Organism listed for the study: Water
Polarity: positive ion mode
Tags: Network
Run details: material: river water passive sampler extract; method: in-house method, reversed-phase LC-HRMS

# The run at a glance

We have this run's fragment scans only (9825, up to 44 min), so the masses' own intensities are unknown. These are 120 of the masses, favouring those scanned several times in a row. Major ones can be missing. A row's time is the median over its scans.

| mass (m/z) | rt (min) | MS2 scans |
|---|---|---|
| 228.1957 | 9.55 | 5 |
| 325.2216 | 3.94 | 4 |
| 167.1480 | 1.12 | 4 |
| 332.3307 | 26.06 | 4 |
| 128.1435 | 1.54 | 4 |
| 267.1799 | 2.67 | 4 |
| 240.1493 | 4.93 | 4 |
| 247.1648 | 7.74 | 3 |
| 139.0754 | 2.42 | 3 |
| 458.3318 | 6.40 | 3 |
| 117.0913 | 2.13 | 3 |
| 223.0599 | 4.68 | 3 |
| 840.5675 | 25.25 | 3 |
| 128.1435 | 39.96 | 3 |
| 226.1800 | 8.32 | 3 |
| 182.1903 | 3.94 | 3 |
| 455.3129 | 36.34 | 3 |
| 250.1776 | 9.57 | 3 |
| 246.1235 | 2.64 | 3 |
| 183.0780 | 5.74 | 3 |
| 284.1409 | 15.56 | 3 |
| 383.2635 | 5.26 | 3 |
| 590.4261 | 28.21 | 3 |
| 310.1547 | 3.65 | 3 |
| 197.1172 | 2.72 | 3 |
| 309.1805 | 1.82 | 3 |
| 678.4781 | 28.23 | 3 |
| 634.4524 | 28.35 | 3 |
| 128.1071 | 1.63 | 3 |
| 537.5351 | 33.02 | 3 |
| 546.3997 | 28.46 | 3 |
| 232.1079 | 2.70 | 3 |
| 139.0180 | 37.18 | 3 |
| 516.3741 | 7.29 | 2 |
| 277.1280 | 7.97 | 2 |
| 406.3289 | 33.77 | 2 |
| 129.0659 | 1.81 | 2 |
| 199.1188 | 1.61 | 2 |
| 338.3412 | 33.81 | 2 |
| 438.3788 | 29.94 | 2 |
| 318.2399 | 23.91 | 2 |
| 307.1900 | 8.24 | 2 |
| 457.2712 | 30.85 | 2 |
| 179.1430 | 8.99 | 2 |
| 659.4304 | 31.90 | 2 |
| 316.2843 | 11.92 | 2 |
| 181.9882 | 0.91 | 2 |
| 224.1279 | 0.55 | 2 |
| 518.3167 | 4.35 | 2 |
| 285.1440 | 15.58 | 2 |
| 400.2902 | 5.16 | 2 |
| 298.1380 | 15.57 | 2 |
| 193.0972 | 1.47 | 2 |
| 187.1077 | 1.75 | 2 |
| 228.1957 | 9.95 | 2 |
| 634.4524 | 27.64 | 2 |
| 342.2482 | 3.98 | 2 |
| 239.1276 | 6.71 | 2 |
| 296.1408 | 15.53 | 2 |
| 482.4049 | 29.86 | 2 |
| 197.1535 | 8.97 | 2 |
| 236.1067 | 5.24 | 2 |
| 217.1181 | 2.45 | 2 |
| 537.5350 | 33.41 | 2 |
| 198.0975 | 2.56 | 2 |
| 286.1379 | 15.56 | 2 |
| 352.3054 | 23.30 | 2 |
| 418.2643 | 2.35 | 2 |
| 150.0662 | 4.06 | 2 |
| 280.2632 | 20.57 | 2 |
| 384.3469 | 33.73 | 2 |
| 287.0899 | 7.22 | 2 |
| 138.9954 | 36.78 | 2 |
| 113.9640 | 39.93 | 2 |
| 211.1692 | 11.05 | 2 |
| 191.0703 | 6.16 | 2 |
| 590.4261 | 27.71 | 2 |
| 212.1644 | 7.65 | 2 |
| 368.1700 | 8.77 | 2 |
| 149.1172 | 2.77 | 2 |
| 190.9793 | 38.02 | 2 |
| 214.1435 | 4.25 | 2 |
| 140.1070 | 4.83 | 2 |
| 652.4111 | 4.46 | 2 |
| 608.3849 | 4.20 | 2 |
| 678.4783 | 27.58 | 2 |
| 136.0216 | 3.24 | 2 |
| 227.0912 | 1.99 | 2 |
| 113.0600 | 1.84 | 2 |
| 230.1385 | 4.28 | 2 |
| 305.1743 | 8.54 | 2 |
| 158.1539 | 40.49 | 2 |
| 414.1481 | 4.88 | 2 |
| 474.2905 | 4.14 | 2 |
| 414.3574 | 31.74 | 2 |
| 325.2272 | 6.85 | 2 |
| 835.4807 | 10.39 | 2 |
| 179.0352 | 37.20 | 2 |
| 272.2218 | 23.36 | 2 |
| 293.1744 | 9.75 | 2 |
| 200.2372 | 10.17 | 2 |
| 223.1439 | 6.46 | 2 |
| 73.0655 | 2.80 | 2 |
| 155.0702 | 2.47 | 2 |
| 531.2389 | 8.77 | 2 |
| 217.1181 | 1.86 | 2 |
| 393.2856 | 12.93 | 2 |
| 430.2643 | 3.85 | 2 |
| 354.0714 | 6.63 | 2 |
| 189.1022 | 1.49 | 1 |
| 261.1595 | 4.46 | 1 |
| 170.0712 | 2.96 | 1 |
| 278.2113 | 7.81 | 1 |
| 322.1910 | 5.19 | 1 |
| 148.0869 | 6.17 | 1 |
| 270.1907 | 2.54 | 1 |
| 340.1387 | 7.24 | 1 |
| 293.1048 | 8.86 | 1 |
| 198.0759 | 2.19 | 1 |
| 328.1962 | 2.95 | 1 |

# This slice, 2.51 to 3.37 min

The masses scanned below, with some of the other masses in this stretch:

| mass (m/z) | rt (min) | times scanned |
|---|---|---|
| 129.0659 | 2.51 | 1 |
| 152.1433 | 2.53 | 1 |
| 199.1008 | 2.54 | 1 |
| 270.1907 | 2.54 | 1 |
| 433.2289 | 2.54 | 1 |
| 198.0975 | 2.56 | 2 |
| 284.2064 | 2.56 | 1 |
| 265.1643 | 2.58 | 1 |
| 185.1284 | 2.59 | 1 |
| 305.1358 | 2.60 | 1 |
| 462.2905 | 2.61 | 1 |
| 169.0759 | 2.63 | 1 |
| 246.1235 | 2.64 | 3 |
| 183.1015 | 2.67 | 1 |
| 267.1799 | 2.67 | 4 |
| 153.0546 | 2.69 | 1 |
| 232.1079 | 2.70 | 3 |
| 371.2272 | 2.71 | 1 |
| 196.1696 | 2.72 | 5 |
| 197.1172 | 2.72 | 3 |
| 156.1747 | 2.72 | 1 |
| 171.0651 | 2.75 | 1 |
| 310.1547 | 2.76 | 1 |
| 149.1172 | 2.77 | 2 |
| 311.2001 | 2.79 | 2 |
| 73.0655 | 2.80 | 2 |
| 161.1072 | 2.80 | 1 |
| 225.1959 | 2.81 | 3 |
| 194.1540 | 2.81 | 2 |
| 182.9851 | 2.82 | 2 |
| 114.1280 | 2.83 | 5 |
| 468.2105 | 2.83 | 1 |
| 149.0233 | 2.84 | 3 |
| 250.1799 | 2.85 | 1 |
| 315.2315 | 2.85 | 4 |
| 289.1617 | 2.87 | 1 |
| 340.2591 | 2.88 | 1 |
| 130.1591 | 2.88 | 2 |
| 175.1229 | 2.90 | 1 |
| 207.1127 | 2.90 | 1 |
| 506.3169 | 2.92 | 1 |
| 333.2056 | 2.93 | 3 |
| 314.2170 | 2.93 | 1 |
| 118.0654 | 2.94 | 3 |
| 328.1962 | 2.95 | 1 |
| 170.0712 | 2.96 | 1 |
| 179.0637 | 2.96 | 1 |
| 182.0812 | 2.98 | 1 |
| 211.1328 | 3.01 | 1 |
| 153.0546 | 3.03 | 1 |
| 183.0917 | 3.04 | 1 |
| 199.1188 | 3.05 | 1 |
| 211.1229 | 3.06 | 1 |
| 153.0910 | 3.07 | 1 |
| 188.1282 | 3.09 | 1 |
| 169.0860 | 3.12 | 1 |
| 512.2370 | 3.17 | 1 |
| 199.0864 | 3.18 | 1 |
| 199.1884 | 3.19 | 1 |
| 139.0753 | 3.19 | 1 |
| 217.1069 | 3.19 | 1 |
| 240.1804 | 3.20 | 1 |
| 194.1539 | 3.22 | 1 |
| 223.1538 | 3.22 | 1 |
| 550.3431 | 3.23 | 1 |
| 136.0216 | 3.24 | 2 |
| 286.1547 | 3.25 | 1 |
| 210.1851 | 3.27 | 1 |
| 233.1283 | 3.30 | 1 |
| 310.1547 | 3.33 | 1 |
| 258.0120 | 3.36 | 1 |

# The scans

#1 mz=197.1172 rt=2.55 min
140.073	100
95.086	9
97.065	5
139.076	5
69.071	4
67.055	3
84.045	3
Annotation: Composition C11H17O3+; not identified further. A better scan would help confirm this.

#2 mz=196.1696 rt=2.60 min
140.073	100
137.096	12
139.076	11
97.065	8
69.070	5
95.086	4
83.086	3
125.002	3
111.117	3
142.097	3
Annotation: Composition C12H22NO+; not identified further. A better scan would help confirm this. Much of the strong signal is not assigned to this ion.

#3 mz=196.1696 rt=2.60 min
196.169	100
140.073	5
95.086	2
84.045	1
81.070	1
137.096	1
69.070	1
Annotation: Ion C12H22NO+, likely [M+H]+ of C12H21NO; structure open. A better scan would help confirm this.
Peak assignments:
- 69.070 C5H9+ (C7H13NO lost)
- 81.070 C6H9+ (C6H13NO lost)
- 84.045 C4H6NO+ (C8H16 lost)
- 95.086 C7H11+ (C5H11NO lost)
- 137.096 C9H13O+ (C3H9N lost)
- 196.169 C12H22NO+ (precursor)
Chance of each structure for C12H21NO [M+H]+:
- Calyxamine B, CC(=O)C=C1CC(C)(C)NC(C)(C)C1 0.14
- other 0.86

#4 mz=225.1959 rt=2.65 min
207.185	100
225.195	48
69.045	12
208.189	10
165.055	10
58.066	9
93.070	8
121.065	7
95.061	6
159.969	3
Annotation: Ion C13H25N2O+, likely [M+H]+ of C13H24N2O; structure open.
Peak assignments:
- 58.066 C3H8N+ (C10H17NO lost)
- 69.045 C3H5N2+ (C10H20O lost)
- 93.070 C7H9+ (C6H16N2O lost)
- 95.061 C5H7N2+ (C8H18O lost)
- 121.065 C8H9O+
- 207.185 C13H23N2+ (H2O lost)
- 225.195 C13H25N2O+ (precursor)
Chance of each structure for C13H24N2O [M+H]+:
- 1-(1H-imidazol-2-yl)decan-1-ol, CCCCCCCCCC(O)c1ncc[nH]1 0.36
- 1-(1H-imidazol-2-yl)decan-2-ol, CCCCCCCCC(O)Cc1ncc[nH]1 0.12
- CCCCCCCCCC(O)c1cnc[nH]1 (in silico) 0.04
- other 0.48

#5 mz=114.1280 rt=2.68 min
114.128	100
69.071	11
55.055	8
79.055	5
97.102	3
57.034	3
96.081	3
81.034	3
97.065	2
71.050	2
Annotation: Ion C7H16N+, likely [M+H]+ of C7H15N; structure open.
Peak assignments:
- 55.055 C4H7+ (C3H9N lost)
- 69.071 C5H9+ (C2H7N lost)
- 97.102 C7H13+ (NH3 lost)
- 114.128 C7H16N+ (precursor)
Chance of each structure for C7H15N [M+H]+:
- Azocane, C1CCCNCCC1 0.06
- 2,6-Dimethylpiperidine, CC1CCCC(C)N1 0.05
- 2-ethylpiperidine, CCC1CCCCN1 0.05
- 2,4-dimethylpiperidine, CC1CCNC(C)C1 0.04
- other 0.80

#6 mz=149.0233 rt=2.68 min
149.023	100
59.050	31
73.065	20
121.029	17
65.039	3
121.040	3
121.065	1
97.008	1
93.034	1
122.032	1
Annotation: Composition C8H5O3+; not identified further. A better scan would help confirm this.

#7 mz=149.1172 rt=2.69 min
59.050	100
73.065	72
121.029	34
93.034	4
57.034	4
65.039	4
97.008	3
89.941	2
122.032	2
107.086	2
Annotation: Ion C7H17O3+, likely [M+H]+ of C7H16O3; structure open. Likely class: Organooxygen compounds. A better scan would help confirm this.
Peak assignments:
- 59.050 C3H7O+ (C4H10O2 lost)
- 73.065 C4H9O+ (C3H8O2 lost)

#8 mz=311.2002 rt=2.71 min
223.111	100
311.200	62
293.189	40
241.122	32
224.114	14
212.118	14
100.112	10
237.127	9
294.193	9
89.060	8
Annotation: [M+H]+ of C21H26O2: Cannabinol, CCCCCc1cc(O)c2c(c1)OC(C)(C)c1ccc(C)cc1-2, or an isomer much like it.
Peak assignments:
- 223.111 C16H15O+ (C5H12O lost)
- 237.127 C17H17O+ (C4H10O lost)
- 241.122 C16H17O2+ (C5H10 lost)
- 311.200 C21H27O2+ (precursor)
Chance of each structure for C21H26O2 [M+H]+:
- Cannabinol, CCCCCc1cc(O)c2c(c1)OC(C)(C)c1ccc(C)cc1-2 0.36
- Cannabinodiol, C=C(C)c1ccc(C)cc1-c1c(O)cc(CCCCC)cc1O 0.05
- 6,6,10-trimethyl-3-pentylbenzo[c]chromen-1-ol, CCCCCc1cc(O)c2c(c1)OC(C)(C)c1cccc(C)c1-2 0.04
- other 0.55

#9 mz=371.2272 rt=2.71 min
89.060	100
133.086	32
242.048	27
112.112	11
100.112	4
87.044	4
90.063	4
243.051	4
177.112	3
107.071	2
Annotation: Likely Octaethylene glycol, OCCOCCOCCOCCOCCOCCOCCOCCO (C16H34O9, [M+H]+). Likely class: Organooxygen compounds.
Peak assignments:
- 87.044 C4H7O2+
- 89.060 C4H9O2+ (*CCOCCO)
- 133.086 C6H13O3+ (*CCOCCOCCO)
Chance of each structure for C16H34O9 [M+H]+:
- Octaethylene glycol, OCCOCCOCCOCCOCCOCCOCCOCCO 0.88
- other 0.12

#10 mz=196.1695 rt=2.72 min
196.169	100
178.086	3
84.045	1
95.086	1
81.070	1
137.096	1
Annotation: Best ion formula, uncertain: C12H22NO+.
Peak assignments:
- 81.070 C6H9+ (C6H13NO lost)
- 84.045 C4H6NO+ (C8H16 lost)
- 95.086 C7H11+ (C5H11NO lost)
- 137.096 C9H13O+ (C3H9N lost)
- 196.169 C12H22NO+ (precursor)

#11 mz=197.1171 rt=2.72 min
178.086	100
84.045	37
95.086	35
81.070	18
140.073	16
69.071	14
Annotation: Composition C11H17O3+; not identified further. A better scan would help confirm this.

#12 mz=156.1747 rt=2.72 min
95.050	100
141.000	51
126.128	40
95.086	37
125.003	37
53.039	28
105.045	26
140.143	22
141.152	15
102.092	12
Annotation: Best ion formula, uncertain: C10H22N+. Much of the strong signal is not assigned to this ion.

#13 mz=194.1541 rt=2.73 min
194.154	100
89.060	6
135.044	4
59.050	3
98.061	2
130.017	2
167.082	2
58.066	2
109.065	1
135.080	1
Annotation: Best ion formula, uncertain: C12H20NO+. The call may need more than this one scan.

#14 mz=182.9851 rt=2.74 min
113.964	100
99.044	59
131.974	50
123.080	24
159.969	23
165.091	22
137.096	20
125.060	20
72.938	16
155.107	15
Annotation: Probably not a sample metabolite as such: iron adduct ion, FeC5H7N2O2+.

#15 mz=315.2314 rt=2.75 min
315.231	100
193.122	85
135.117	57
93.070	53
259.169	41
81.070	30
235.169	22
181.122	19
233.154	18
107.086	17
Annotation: Ion C21H31O2+, likely [M+H]+ of C21H30O2; structure open.
Peak assignments:
- 81.070 C6H9+
- 93.070 C7H9+
- 107.086 C8H11+
- 135.117 C10H15+ (C11H16O2 lost)
- 181.122 C11H17O2+ (C10H14 lost)
- 193.122 C12H17O2+ (C9H14 lost)
- 233.154 C15H21O2+ (C6H10 lost)
- 235.169 C15H23O2+ (C6H8 lost)
- 259.169 C17H23O2+ (C4H8 lost)
- 315.231 C21H31O2+ (precursor)
Chance of each structure for C21H30O2 [M+H]+:
- delta9-Tetrahydrocannabinol, CCCCCc1cc(O)c2c(c1)OC(C)(C)C1CCC(C)=CC21 0.21
- Cannabidiol, C=C(C)C1CCC(C)=CC1c1c(O)cc(CCCCC)cc1O 0.19
- Isotetrahydrocannabinol, C=C(C)C1CCC2(C)CC1c1c(O)cc(CCCCC)cc1O2 0.04
- C=C(C)C1CCC=C(C)C1c1c(O)cc(CCCCC)cc1O 0.04
- CC=CC1CCC(C)=CC1c1c(O)cc(CCCCC)cc1O 0.04
- other 0.48

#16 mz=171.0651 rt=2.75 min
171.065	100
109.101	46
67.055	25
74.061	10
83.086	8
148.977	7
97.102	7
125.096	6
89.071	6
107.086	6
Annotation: Ion C8H11O4+, likely [M+H]+ of C8H10O4; structure open.

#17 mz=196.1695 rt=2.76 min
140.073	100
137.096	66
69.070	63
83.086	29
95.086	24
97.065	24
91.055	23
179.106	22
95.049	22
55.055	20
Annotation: Best ion formula, uncertain: C12H22NO+.
Peak assignments:
- 55.055 C4H7+ (C8H15NO lost)
- 69.070 C5H9+ (C7H13NO lost)
- 83.086 C6H11+ (C6H11NO lost)
- 91.055 C7H7+
- 95.049 C6H7O+ (C6H15N lost)
- 95.086 C7H11+ (C5H11NO lost)
- 97.065 C6H9O+ (C6H13N lost)
- 137.096 C9H13O+ (C3H9N lost)

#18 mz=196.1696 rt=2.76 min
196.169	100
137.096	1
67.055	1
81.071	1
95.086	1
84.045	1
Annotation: Ion C12H22NO+, likely [M+H]+ of C12H21NO; structure open.
Peak assignments:
- 67.055 C5H7+ (C7H15NO lost)
- 81.071 C6H9+ (C6H13NO lost)
- 84.045 C4H6NO+ (C8H16 lost)
- 95.086 C7H11+ (C5H11NO lost)
- 137.096 C9H13O+ (C3H9N lost)
- 196.169 C12H22NO+ (precursor)
Chance of each structure:
- Calyxamine B, CC(=O)C=C1CC(C)(C)NC(C)(C)C1 as [M+H]+ 0.15
- 2-[1-(aminomethyl)-3-butylcyclopentyl]acetic acid, CCCCC1CCC(CN)(CC(=O)O)C1 as [M+H-H2O]+ 0.04
- other 0.81

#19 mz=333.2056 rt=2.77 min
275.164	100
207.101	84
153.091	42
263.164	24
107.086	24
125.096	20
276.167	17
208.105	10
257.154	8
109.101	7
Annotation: [M+H]+ of C20H28O4; a weak lead is Cannabichromanon, CCCCCc1cc(O)c2c(c1)OC(C)(C)C(CCC(C)=O)C2=O or something close to it. Likely class: Benzopyrans.
Peak assignments:
- 107.086 C8H11+
- 109.101 C8H13+
- 125.096 C8H13O+
- 153.091 C9H13O2+ (C11H16O2 lost)
- 207.101 C12H15O3+ (C8H14O lost)
- 257.154 C17H21O2+ (C3H8O2 lost)
- 263.164 C16H23O3+ (C4H6O lost)
- 275.164 C17H23O3+ (C3H6O lost)
Chance of each structure for C20H28O4 [M+H]+:
- Cannabichromanon, CCCCCc1cc(O)c2c(c1)OC(C)(C)C(CCC(C)=O)C2=O 0.47
- other 0.53

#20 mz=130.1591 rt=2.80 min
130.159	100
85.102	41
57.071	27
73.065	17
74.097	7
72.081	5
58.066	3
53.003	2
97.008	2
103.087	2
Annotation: Composition C8H20N+; not identified further.
Peak assignments:
- 57.071 C4H9+ (C4H11N lost)
- 58.066 C3H8N+ (C5H12 lost)
- 72.081 C4H10N+ (C4H10 lost)
- 74.097 C4H12N+ (C4H8 lost)
- 85.102 C6H13+ (C2H7N lost)
- 130.159 C8H20N+ (precursor)

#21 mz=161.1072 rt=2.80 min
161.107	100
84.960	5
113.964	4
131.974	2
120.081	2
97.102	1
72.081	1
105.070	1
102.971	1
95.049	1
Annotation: By mass alone: 120.081 C8H10N+, 105.070 C8H9+, 97.102 C7H13+. Possible markers: 120.081 (phenylalanine immonium). No confident formula. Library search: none.

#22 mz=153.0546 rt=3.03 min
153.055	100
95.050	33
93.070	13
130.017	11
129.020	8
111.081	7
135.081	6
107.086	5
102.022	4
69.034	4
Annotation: Ion C8H9O3+, likely [M+H]+ of C8H8O3; structure open.
Peak assignments:
- 69.034 C4H5O+ (C4H4O2 lost)
- 95.050 C6H7O+ (C2H2O2 lost)
- 153.055 C8H9O3+ (precursor)

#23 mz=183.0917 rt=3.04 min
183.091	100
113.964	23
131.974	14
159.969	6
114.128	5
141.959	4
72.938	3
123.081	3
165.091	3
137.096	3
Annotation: Best ion formula, uncertain: C12H11N2+. The call may need more than this one scan.

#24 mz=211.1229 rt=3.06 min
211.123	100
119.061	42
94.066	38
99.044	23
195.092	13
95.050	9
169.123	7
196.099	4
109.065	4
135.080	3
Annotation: Best ion formula, uncertain: C14H15N2+. The call may need more than this one scan.
Peak assignments:
- 94.066 C6H8N+ (C8H7N lost)
- 119.061 C7H7N2+ (C7H8 lost)
- 195.092 C13H11N2+ (CH4 lost)
- 196.099 C13H12N2+•
- 211.123 C14H15N2+ (precursor)

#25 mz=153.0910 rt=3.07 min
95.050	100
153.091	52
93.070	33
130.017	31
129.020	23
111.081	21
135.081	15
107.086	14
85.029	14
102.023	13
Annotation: Composition C9H13O2+; not identified further. May be an in-source fragment.
Peak assignments:
- 85.029 C4H5O2+ (C5H8 lost)
- 93.070 C7H9+ (C2H4O2 lost)
- 95.050 C6H7O+ (C3H6O lost)
- 107.086 C8H11+ (CH2O2 lost)
- 111.081 C7H11O+ (C2H2O lost)
- 135.081 C9H11O+ (H2O lost)
- 153.091 C9H13O2+ (precursor)

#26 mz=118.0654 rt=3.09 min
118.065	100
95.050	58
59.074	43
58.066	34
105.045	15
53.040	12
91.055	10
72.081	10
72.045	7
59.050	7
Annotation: Best ion formula, uncertain: C8H8N+. The call may need more than this one scan.

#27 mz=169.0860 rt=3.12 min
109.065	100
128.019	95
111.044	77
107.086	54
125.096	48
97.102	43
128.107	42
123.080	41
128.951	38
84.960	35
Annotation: Ion C9H13O3+, likely [M+H]+ of C9H12O3; structure open.
Peak assignments:
- 97.102 C7H13+ (C2O3 lost)
- 107.086 C8H11+ (CH2O3 lost)
- 109.065 C7H9O+ (C2H4O2 lost)
- 111.044 C6H7O2+ (C3H6O lost)
- 123.080 C8H11O+ (CH2O2 lost)
- 125.096 C8H13O+ (CO2 lost)

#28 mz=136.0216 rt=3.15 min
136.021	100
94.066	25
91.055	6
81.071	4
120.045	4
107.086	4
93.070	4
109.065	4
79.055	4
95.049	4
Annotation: Best ion formula, uncertain: C7H6NS+. The call may need more than this one scan.

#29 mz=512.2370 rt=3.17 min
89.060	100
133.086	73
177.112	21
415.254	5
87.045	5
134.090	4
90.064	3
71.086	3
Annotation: [M+NH4]+ of C18H38O13S; best candidate, uncertain: O=S(=O)(O)OCCOCCOCCOCCOCCOCCOCCOCCOCCO.
Peak assignments:
- 87.045 C4H7O2+
- 89.060 C4H9O2+
- 133.086 C6H13O3+
- 177.112 C8H17O4+
- 415.254 C18H39O10+ (H3NO3S lost)
Chance of each structure for C18H38O13S [M+NH4]+:
- O=S(=O)(O)OCCOCCOCCOCCOCCOCCOCCOCCOCCO 0.70
- other 0.30

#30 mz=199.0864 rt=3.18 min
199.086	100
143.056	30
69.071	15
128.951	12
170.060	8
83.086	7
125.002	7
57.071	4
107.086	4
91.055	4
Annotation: By mass alone: 107.086 C8H11+, 91.055 C7H7+. No confident formula. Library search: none.

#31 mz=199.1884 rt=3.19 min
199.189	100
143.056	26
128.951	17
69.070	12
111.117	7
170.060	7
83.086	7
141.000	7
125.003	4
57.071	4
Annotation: No confident formula. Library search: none.

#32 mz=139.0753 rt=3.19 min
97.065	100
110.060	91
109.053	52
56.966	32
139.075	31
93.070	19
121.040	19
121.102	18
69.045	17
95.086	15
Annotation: Ion C8H11O2+, likely [M+H]+ of C8H10O2; structure open.

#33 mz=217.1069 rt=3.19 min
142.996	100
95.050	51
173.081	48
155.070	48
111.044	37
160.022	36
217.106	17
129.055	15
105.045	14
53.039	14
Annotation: Best ion formula, uncertain: C10H17O5+.
Peak assignments:
- 53.039 C4H5+ (C6H12O5 lost)
- 95.050 C6H7O+ (C4H10O4 lost)
- 111.044 C6H7O2+ (C4H10O3 lost)
- 129.055 C6H9O3+ (C4H8O2 lost)
- 155.070 C8H11O3+ (C2H6O2 lost)
- 173.081 C8H13O4+ (C2H4O lost)
- 217.106 C10H17O5+ (precursor)

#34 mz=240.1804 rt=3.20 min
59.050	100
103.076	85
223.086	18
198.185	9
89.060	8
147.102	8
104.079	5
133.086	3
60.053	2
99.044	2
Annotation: Composition C10H26NO5+; not identified further. Another ion of the same compound would help confirm this.
Peak assignments:
- 59.050 C3H7O+
- 89.060 C4H9O2+
- 103.076 C5H11O2+
- 147.102 C7H15O3+

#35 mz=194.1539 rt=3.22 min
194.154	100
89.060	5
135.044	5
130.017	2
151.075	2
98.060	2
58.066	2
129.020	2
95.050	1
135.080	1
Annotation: Best ion formula, uncertain: C12H20NO+. The call may need more than this one scan.

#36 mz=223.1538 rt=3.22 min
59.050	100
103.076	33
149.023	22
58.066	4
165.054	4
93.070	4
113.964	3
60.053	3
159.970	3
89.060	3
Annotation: [M+H]+ of C10H22O5; a weak lead is Tetraglyme, COCCOCCOCCOCCOC or something close to it. Likely class: Organooxygen compounds. A better scan would help confirm this.
Peak assignments:
- 59.050 C3H7O+ (C7H16O4 lost)
- 103.076 C5H11O2+ (C5H12O3 lost)
Chance of each structure for C10H22O5 [M+H]+:
- Tetraglyme, COCCOCCOCCOCCOC 0.44
- other 0.56

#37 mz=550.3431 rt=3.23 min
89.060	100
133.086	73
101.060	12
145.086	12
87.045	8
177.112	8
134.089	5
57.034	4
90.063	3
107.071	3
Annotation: [M+NH4]+ of C23H48O13; a weak lead is OCCOCCOCCOCC(COCCOCCO)(COCCOCCO)COCCOCCO or something close to it.
Peak assignments:
- 57.034 C3H5O+
- 87.045 C4H7O2+
- 89.060 C4H9O2+
- 101.060 C5H9O2+
- 133.086 C6H13O3+
- 145.086 C7H13O3+
- 177.112 C8H17O4+

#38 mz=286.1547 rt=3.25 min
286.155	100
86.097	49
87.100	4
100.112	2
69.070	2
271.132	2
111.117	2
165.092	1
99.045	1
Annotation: Ion C16H20N3O2+, likely [M+H]+ of C16H19N3O2; structure open.
Peak assignments:
- 69.070 C5H9+
- 86.097 C5H12N+
- 100.112 C6H14N+ (C10H6N2O2 lost)
- 286.155 C16H20N3O2+ (precursor)

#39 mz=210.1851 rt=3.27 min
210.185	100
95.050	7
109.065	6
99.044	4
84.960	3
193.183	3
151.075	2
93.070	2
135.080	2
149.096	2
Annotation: Best ion formula, uncertain: C13H24NO+.
Peak assignments:
- 93.070 C7H9+ (C6H15NO lost)
- 95.050 C6H7O+ (C7H17N lost)
- 109.065 C7H9O+ (C6H15N lost)
- 210.185 C13H24NO+ (precursor)

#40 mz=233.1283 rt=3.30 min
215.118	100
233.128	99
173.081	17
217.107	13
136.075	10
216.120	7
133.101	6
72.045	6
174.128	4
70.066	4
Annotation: Ion C13H17N2O2+, likely [M+H]+ of C13H16N2O2; structure open.
Peak assignments:
- 72.045 C3H6NO+ (C10H11NO lost)
- 133.101 C10H13+ (C3H4N2O2 lost)
- 174.128 C12H16N+ (CHNO2 lost)
- 215.118 C13H15N2O+ (H2O lost)
- 233.128 C13H17N2O2+ (precursor)
Chance of each structure for C13H16N2O2 [M+H]+:
- COc1ccc(C(=O)CNC2=NCCC2)cc1 0.12
- Cc1[nH]c2c(c(=O)c1C)C(=O)NC21CCCC1 0.06
- other 0.82

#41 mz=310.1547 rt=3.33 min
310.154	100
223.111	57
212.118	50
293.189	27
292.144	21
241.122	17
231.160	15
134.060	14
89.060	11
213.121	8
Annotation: Ion C18H20N3O2+, likely [M+H]+ of C18H19N3O2; structure open. Likely class: Benzene and substituted derivatives.
Peak assignments:
- 134.060 C8H8NO+ (C10H12N2O lost)
- 212.118 C13H14N3+ (C5H6O2 lost)
- 223.111 C16H15O+ (C2H5N3O lost)
- 241.122 C16H17O2+ (C2H3N3 lost)
- 292.144 C18H18N3O+ (H2O lost)
- 310.154 C18H20N3O2+ (precursor)
Chance of each structure for C18H19N3O2 [M+H]+:
- CC(=O)CCC(=O)NC(=Nc1ccccc1)Nc1ccccc1 (in silico) 0.16
- other 0.84

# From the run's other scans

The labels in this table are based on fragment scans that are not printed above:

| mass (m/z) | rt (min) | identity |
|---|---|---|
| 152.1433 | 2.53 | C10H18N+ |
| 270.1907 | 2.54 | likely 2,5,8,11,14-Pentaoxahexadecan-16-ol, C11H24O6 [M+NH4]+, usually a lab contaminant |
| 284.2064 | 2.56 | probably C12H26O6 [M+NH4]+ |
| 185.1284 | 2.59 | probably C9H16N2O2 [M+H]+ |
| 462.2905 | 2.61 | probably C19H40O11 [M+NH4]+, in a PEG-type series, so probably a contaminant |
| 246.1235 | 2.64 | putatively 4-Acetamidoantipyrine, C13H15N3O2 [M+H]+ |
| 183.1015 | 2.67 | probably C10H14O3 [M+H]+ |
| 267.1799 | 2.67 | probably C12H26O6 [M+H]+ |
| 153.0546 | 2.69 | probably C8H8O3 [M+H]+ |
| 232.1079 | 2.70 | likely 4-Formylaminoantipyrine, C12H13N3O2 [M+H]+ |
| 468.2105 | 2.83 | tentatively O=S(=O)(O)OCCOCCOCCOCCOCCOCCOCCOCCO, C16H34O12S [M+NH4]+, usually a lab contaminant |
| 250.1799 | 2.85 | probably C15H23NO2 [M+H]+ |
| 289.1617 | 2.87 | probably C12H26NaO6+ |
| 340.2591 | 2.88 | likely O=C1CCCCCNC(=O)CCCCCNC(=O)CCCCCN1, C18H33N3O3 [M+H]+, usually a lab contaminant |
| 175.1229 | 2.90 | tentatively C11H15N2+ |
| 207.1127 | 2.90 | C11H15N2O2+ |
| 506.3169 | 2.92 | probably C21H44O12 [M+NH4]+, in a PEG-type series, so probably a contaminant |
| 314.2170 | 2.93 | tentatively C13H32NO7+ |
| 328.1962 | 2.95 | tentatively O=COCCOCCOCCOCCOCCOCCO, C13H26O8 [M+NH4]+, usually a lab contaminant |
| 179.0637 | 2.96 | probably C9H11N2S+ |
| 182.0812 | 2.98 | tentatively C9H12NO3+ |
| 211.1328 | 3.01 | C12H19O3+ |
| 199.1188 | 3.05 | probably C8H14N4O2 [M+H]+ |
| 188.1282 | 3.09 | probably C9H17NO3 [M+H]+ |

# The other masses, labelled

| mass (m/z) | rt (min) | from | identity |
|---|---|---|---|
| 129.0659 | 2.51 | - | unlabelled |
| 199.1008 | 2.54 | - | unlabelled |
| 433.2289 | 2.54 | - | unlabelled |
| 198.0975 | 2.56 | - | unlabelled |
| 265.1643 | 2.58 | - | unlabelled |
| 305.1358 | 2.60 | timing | probably [M+K]+ of the molecule that gives 267.1799 (C12H26O6) |
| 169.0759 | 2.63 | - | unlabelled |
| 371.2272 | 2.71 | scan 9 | likely Octaethylene glycol, C16H34O9 [M+H]+, usually a lab contaminant |
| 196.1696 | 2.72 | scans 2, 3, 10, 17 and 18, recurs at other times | probably C12H21NO [M+H]+ (perhaps background, or a peak's tail) |
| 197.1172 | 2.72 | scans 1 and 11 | probably C11H17O3+ |
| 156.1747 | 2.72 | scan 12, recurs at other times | tentatively C10H22N+ (the spectrum may be mixed) (perhaps background, or a peak's tail) |
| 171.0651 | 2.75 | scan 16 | probably C8H10O4 [M+H]+ |
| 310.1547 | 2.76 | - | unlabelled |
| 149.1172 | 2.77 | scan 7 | probably C7H16O3 [M+H]+ |
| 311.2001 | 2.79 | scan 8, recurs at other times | Cannabinol or an isomer, C21H26O2 [M+H]+ (perhaps background, or a peak's tail) |
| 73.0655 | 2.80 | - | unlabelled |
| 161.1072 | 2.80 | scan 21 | unlabelled |
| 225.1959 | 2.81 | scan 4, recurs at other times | probably C13H24N2O [M+H]+ (perhaps background, or a peak's tail) |
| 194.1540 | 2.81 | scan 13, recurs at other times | tentatively C12H20NO+ (perhaps background, or a peak's tail) |
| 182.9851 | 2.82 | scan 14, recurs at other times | probably an iron adduct ion (perhaps background, or a peak's tail) |
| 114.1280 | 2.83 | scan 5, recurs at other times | probably C7H15N [M+H]+ (perhaps background, or a peak's tail) |
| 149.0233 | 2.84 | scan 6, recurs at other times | probably C8H5O3+ (perhaps background, or a peak's tail) |
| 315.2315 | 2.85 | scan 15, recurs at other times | probably C21H30O2 [M+H]+ (perhaps background, or a peak's tail) |
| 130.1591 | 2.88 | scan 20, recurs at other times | C8H20N+ (perhaps background, or a peak's tail) |
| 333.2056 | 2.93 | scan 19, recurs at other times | tentatively Cannabichromanon or an isomer, C20H28O4 [M+H]+ (perhaps background, or a peak's tail) |
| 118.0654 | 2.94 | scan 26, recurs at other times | tentatively C8H8N+ (perhaps background, or a peak's tail) |
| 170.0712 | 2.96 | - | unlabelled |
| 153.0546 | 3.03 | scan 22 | probably C8H8O3 [M+H]+ |
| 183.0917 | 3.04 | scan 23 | tentatively C12H11N2+ |
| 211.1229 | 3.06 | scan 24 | tentatively C14H15N2+ |
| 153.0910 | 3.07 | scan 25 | C9H13O2+ |
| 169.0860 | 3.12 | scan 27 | probably C9H12O3 [M+H]+ |
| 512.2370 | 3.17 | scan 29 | tentatively O=S(=O)(O)OCCOCCOCCOCCOCCOCCOCCOCCOCCO, C18H38O13S [M+NH4]+, usually a lab contaminant |
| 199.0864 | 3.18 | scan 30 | unlabelled |
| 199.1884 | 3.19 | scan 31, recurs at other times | unlabelled (perhaps background, or a peak's tail) |
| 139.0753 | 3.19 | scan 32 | probably C8H10O2 [M+H]+ |
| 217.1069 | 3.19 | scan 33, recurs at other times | tentatively C10H17O5+ (perhaps background, or a peak's tail) |
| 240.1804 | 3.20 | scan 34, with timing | probably [M+NH4]+ of the molecule that gives 223.1538 (tentatively Tetraglyme or an isomer), usually a lab contaminant |
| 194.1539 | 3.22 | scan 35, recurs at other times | tentatively C12H20NO+ (perhaps background, or a peak's tail) |
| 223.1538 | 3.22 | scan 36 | tentatively Tetraglyme or an isomer, C10H22O5 [M+H]+, usually a lab contaminant |
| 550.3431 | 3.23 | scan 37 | tentatively OCCOCCOCCOCC(COCCOCCO)(COCCOCCO)COCCOCCO or an isomer, C23H48O13 [M+NH4]+, usually a lab contaminant |
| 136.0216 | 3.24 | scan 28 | tentatively C7H6NS+ |
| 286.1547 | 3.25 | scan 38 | probably C16H19N3O2 [M+H]+ |
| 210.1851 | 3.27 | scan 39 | tentatively C13H24NO+ |
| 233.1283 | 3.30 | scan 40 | probably C13H16N2O2 [M+H]+ |
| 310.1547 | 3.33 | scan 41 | probably C18H19N3O2 [M+H]+ |
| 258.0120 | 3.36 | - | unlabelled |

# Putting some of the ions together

- At 2.67 min, 2 masses probably come from one molecule, C12H26O6: 267.1799 [M+H]+ and 305.1358 [M+K]+.
- At 3.22 min, 2 masses probably come from one molecule, tentatively Tetraglyme or an isomer (C10H22O5), usually a lab contaminant: 223.1538 [M+H]+ and 240.1804 [M+NH4]+.